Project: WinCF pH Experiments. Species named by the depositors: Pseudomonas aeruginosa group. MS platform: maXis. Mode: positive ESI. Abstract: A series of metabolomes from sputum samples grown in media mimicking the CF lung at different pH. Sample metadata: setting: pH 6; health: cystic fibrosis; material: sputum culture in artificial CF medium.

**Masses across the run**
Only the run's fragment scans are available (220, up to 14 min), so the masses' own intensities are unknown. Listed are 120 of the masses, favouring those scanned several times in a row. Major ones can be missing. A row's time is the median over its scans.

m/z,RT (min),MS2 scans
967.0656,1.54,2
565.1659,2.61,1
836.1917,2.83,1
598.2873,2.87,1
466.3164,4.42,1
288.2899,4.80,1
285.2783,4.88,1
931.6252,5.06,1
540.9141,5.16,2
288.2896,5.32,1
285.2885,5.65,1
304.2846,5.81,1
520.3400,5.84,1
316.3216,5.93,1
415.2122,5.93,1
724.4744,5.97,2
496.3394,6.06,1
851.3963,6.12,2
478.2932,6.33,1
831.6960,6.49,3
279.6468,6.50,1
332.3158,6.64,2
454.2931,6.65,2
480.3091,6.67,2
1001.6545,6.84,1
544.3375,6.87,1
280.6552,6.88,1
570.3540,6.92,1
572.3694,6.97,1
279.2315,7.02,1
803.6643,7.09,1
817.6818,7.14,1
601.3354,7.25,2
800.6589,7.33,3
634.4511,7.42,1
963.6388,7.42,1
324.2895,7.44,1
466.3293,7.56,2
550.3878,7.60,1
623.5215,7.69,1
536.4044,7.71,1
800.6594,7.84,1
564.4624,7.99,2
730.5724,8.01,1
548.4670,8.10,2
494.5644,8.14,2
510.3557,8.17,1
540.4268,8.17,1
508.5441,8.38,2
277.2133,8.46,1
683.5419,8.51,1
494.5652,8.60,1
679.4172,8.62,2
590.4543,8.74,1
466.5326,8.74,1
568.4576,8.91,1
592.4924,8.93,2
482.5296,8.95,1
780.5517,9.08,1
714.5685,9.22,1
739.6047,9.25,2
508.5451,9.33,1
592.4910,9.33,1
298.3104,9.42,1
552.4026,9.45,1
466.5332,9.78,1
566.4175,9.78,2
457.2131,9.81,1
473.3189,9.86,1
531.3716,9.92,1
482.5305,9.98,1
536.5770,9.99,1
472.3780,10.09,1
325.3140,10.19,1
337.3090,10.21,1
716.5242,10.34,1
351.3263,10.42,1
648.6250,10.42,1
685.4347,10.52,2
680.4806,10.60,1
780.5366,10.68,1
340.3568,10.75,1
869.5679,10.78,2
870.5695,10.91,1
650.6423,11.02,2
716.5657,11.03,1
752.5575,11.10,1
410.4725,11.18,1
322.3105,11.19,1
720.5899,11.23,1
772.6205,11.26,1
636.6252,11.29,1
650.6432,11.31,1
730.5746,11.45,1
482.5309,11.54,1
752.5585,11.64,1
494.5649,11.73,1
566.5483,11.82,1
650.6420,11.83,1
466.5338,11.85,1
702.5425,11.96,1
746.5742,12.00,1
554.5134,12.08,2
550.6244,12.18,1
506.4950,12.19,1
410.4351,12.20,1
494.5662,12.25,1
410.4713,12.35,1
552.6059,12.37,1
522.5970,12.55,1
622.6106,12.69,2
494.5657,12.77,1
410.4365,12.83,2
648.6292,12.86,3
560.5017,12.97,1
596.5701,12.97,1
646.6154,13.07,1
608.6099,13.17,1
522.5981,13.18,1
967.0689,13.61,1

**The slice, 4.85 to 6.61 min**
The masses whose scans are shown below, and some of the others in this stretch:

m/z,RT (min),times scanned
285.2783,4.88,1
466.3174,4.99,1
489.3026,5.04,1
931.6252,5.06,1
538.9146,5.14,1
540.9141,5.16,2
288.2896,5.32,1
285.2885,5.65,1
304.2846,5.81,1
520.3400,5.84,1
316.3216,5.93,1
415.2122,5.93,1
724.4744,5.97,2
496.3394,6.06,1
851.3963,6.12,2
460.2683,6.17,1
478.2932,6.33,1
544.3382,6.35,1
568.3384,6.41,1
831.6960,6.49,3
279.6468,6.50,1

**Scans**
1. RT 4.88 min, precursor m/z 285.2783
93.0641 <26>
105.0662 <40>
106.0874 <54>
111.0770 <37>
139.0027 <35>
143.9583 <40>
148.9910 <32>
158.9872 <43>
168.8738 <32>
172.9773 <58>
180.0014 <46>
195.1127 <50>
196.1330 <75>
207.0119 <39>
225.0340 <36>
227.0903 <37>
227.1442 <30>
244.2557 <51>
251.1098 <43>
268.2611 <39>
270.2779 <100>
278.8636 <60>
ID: Best ion formula, uncertain: C18H37O2+. Some main peaks are unassigned, so the spectrum may be mixed.

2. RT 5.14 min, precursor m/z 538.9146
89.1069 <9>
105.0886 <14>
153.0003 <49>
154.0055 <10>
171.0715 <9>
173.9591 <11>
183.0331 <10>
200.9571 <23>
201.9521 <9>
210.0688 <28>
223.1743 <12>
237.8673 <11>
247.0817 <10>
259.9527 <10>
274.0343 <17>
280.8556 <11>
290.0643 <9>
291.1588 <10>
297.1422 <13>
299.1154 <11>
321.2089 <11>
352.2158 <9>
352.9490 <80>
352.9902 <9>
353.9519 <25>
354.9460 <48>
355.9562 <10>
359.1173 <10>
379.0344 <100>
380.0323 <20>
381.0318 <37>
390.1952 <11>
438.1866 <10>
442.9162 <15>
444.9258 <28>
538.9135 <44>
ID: C21H17Br2O5S+; most likely C21H16Br2O5S as [M+H]+. No structure assigned.

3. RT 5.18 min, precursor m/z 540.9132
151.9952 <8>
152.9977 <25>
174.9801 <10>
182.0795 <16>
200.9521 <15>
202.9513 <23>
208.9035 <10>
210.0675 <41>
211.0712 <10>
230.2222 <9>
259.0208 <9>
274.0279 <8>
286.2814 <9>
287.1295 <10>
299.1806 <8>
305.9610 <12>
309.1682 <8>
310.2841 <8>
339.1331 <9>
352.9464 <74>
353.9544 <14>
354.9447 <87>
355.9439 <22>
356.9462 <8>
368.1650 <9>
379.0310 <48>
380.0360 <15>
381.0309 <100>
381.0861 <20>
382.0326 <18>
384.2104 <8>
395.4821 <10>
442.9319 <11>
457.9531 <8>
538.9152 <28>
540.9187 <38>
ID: Best ion formula, uncertain: C21H17Br2O5S+. The selected precursor is its M+2 isotope peak.

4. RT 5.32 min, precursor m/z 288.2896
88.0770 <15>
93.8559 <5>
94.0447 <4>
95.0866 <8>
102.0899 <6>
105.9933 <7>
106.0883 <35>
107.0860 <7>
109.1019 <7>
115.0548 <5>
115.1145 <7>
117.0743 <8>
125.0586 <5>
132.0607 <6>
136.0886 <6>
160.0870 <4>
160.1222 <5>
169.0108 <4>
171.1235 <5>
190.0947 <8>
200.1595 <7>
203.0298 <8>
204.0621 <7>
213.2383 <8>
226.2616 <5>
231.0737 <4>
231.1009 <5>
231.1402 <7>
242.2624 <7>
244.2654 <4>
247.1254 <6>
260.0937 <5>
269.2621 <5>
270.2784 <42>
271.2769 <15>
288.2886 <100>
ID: The ion is C17H38NO2+.

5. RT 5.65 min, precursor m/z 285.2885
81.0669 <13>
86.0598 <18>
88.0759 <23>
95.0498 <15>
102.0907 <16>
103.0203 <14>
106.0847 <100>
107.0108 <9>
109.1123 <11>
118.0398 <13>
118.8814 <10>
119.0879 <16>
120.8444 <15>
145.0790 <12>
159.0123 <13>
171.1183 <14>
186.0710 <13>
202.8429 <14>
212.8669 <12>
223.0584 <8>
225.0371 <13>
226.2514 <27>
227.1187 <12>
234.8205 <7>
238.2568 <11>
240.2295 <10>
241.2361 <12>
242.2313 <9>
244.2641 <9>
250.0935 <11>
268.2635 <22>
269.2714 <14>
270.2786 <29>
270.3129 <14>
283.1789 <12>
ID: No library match. Formula: undetermined. Neutral losses: C2H7N to 240.2295. Low-mass fragments fit 88.0759 C4H10NO+, 86.0598 C4H8NO+.

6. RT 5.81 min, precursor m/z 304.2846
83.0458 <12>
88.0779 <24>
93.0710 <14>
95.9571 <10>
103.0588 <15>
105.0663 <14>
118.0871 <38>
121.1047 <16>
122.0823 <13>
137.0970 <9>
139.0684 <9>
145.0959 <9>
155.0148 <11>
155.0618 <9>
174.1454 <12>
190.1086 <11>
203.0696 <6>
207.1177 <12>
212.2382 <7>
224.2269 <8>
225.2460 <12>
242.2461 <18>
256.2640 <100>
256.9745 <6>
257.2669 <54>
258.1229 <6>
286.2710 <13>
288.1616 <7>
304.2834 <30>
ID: C17H38NO3+; most likely C17H37NO3 as [M+H]+. No structure assigned.

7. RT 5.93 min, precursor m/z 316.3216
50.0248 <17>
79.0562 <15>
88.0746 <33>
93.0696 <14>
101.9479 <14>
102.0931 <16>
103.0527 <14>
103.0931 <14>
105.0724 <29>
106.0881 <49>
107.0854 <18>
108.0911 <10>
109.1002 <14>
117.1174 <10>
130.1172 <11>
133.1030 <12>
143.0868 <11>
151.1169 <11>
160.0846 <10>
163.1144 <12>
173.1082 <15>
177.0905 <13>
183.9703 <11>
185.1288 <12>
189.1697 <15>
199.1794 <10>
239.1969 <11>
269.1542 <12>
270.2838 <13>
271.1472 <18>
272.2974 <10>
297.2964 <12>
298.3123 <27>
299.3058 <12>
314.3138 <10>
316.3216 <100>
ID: Best ion formula, uncertain: C19H42NO2+. Some main peaks are unassigned, so the spectrum may be mixed.

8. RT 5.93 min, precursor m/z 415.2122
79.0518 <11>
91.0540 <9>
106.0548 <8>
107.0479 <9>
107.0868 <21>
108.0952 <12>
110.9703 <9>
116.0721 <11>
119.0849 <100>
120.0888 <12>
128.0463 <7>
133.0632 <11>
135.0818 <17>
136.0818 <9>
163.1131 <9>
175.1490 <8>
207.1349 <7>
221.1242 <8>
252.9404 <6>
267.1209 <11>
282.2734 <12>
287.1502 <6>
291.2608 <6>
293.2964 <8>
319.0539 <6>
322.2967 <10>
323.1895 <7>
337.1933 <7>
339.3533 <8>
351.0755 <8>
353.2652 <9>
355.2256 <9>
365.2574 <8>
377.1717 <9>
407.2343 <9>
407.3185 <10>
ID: C24H31O6+; most likely C24H30O6 as [M+H]+. No structure assigned.

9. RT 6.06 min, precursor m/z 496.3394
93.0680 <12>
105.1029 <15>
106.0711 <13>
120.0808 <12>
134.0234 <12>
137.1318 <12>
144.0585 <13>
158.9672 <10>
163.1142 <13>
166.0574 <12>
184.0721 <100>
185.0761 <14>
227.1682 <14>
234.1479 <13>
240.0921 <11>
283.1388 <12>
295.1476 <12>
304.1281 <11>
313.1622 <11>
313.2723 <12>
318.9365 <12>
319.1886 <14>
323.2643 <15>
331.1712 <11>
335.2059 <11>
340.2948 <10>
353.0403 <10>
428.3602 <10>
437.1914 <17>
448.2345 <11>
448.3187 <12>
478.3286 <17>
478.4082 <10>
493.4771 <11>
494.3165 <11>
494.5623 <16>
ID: The ion is C24H51NO7P+.

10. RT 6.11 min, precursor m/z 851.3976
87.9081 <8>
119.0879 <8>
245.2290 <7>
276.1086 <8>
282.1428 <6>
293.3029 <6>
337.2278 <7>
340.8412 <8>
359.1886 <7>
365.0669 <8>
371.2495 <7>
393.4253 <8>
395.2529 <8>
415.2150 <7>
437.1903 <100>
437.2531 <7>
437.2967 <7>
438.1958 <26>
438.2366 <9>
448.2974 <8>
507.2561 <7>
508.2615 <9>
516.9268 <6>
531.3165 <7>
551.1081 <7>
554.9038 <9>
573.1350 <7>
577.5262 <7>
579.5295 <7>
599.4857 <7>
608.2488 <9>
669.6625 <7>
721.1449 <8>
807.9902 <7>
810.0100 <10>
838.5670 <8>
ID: Best ion formula, uncertain: C48H60NaO12+. This scan alone may not settle the call.
Peaks:
  359.1886 C14H31O10+
  395.2529 C24H36NaO3+
  415.2150 C17H35O11+

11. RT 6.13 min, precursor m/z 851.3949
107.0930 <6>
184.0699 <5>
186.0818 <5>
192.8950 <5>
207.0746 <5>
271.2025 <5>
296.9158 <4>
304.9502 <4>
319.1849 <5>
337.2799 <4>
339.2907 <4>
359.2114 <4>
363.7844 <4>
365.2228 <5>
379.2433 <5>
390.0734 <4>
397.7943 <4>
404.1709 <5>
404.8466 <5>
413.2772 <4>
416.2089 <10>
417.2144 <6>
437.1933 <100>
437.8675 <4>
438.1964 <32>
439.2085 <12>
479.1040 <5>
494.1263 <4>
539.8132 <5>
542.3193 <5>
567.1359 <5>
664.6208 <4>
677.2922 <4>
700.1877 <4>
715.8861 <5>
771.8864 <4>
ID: Best ion formula, uncertain: C48H60NaO12+. This scan alone may not settle the call.
Peaks:
  271.2025 C17H28NaO+
  339.2907 C21H39O3+
  416.2089 C29H29NaO+•

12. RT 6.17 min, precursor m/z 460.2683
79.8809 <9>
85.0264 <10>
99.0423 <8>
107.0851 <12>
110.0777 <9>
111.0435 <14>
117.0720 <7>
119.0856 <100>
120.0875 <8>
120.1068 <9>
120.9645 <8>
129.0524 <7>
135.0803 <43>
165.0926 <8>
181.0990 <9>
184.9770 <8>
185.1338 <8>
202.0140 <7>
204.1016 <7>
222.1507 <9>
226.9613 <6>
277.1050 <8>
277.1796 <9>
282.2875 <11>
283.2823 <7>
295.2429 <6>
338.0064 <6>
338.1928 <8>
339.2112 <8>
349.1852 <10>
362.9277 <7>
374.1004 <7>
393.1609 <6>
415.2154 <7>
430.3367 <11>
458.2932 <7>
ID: The ion is C26H38NO6+. This scan alone may not settle the call.
Peaks:
  107.0851 C8H11+
  111.0435 C6H7O2+
  119.0856 C9H11+
  135.0803 C9H11O+
  204.1016 C12H14NO2+
  277.1050 C15H17O5+
  277.1796 C17H25O3+
  295.2429 C22H31+

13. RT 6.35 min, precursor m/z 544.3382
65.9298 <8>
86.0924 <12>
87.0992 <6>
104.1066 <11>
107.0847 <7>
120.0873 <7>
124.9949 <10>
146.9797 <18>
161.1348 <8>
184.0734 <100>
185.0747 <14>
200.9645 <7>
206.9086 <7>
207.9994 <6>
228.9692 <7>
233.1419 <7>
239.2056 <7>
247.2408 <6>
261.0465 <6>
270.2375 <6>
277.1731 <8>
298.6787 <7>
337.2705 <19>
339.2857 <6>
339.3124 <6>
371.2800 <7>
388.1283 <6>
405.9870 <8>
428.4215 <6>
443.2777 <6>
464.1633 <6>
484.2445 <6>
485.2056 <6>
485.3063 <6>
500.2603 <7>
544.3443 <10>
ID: A weak lead: LPC 20:4 or its isomer PC O-20:4, C28H50NO7P, [M+H]+.
Peaks:
  104.1066 C5H14NO+
  107.0847 C8H11+
  207.9994 C5H7NO6P+
  247.2408 C18H31+
  544.3443 C28H51NO7P+ precursor

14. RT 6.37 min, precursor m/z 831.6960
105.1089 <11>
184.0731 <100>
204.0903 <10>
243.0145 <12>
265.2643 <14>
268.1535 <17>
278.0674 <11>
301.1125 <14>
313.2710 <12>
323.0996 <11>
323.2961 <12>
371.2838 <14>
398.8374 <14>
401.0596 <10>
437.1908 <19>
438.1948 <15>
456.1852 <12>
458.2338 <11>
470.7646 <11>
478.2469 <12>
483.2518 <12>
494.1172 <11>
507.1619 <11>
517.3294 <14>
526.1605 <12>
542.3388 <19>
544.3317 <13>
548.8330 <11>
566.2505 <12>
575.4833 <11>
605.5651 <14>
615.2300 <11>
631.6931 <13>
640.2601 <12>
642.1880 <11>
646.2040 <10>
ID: Best ion formula, uncertain: C47H96N2O7P+. This scan alone may not settle the call.

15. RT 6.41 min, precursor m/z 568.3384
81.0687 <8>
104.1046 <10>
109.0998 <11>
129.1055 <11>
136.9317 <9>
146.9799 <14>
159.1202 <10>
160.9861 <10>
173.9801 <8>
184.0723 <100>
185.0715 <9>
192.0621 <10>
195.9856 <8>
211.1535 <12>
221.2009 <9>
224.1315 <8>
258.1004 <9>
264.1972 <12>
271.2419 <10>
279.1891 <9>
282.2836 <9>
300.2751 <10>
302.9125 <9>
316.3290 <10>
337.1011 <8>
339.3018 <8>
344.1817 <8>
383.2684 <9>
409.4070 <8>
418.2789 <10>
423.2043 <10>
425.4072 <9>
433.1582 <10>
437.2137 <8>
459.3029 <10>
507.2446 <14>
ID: A weak lead: LPC 22:6, C30H50NO7P, [M+H]+.

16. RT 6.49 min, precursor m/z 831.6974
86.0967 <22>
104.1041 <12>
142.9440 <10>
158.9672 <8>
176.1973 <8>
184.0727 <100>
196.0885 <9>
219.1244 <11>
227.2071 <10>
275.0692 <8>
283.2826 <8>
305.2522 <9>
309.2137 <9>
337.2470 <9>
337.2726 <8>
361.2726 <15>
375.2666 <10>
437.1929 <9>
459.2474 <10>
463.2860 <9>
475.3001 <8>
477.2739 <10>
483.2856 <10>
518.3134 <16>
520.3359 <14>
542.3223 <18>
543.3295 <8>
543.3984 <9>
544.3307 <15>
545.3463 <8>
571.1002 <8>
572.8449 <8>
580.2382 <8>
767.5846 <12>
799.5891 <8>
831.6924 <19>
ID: Best ion formula, uncertain: C47H96N2O7P+.
Peaks:
  86.0967 C5H12N+
  337.2470 C19H33N2O3+
  337.2726 C21H37O3+
  361.2726 C23H37O3+
  520.3359 C26H51NO7P+
  831.6924 C47H96N2O7P+ precursor

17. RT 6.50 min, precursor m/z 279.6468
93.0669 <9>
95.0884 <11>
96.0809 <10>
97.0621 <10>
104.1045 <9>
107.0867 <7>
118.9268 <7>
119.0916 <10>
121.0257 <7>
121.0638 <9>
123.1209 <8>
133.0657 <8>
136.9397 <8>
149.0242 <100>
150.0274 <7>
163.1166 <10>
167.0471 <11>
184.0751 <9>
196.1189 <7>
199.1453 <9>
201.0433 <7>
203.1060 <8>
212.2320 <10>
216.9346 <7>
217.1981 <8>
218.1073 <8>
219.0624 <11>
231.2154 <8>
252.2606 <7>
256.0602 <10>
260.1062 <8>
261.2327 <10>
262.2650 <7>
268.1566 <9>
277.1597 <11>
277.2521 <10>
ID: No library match. Formula: undetermined.

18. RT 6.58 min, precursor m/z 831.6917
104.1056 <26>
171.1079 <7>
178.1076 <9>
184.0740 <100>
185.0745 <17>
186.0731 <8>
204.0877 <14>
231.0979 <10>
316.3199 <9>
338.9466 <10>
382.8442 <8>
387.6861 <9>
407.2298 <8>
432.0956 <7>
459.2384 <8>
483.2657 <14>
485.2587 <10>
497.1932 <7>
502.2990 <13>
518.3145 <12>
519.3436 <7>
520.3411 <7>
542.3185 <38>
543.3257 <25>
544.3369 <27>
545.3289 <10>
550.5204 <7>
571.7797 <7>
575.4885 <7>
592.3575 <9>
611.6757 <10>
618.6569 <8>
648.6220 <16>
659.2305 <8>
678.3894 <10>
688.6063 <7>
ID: Best ion formula, uncertain: C47H96N2O7P+. This scan alone may not settle the call.

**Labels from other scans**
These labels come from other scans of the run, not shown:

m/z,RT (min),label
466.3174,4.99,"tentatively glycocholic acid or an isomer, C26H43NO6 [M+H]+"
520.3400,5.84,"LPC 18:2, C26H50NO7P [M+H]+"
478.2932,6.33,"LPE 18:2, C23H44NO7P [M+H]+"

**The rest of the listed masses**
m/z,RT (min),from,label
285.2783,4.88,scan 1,tentatively C18H37O2+ (the spectrum may be mixed)
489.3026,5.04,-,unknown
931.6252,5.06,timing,probably [2M+H]+ of the molecule that gives 466.3174 (tentatively glycocholic acid or an isomer)
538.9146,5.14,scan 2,probably C21H16Br2O5S [M+H]+
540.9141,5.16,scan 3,perhaps an isotope peak of C21H17Br2O5S+
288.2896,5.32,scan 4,probably C17H38NO2+
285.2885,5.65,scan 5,unknown
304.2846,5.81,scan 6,probably C17H37NO3 [M+H]+
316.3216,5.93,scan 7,tentatively C19H42NO2+ (the spectrum may be mixed)
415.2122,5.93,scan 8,probably C24H30O6 [M+H]+
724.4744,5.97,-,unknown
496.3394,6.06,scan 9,probably C24H51NO7P+
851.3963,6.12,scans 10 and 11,tentatively C48H60NaO12+
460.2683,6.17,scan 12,probably C26H38NO6+
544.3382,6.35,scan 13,"tentatively LPC 20:4 or its isomer PC O-20:4, C28H50NO7P [M+H]+"
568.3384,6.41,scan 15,"tentatively LPC 22:6, C30H50NO7P [M+H]+"
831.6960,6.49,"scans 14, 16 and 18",tentatively C47H96N2O7P+
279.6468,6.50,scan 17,unknown

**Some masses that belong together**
- At 4.99 min, 2 masses probably come from one molecule, tentatively glycocholic acid or an isomer (C26H43NO6): 466.3174 [M+H]+ and 931.6252 [2M+H]+.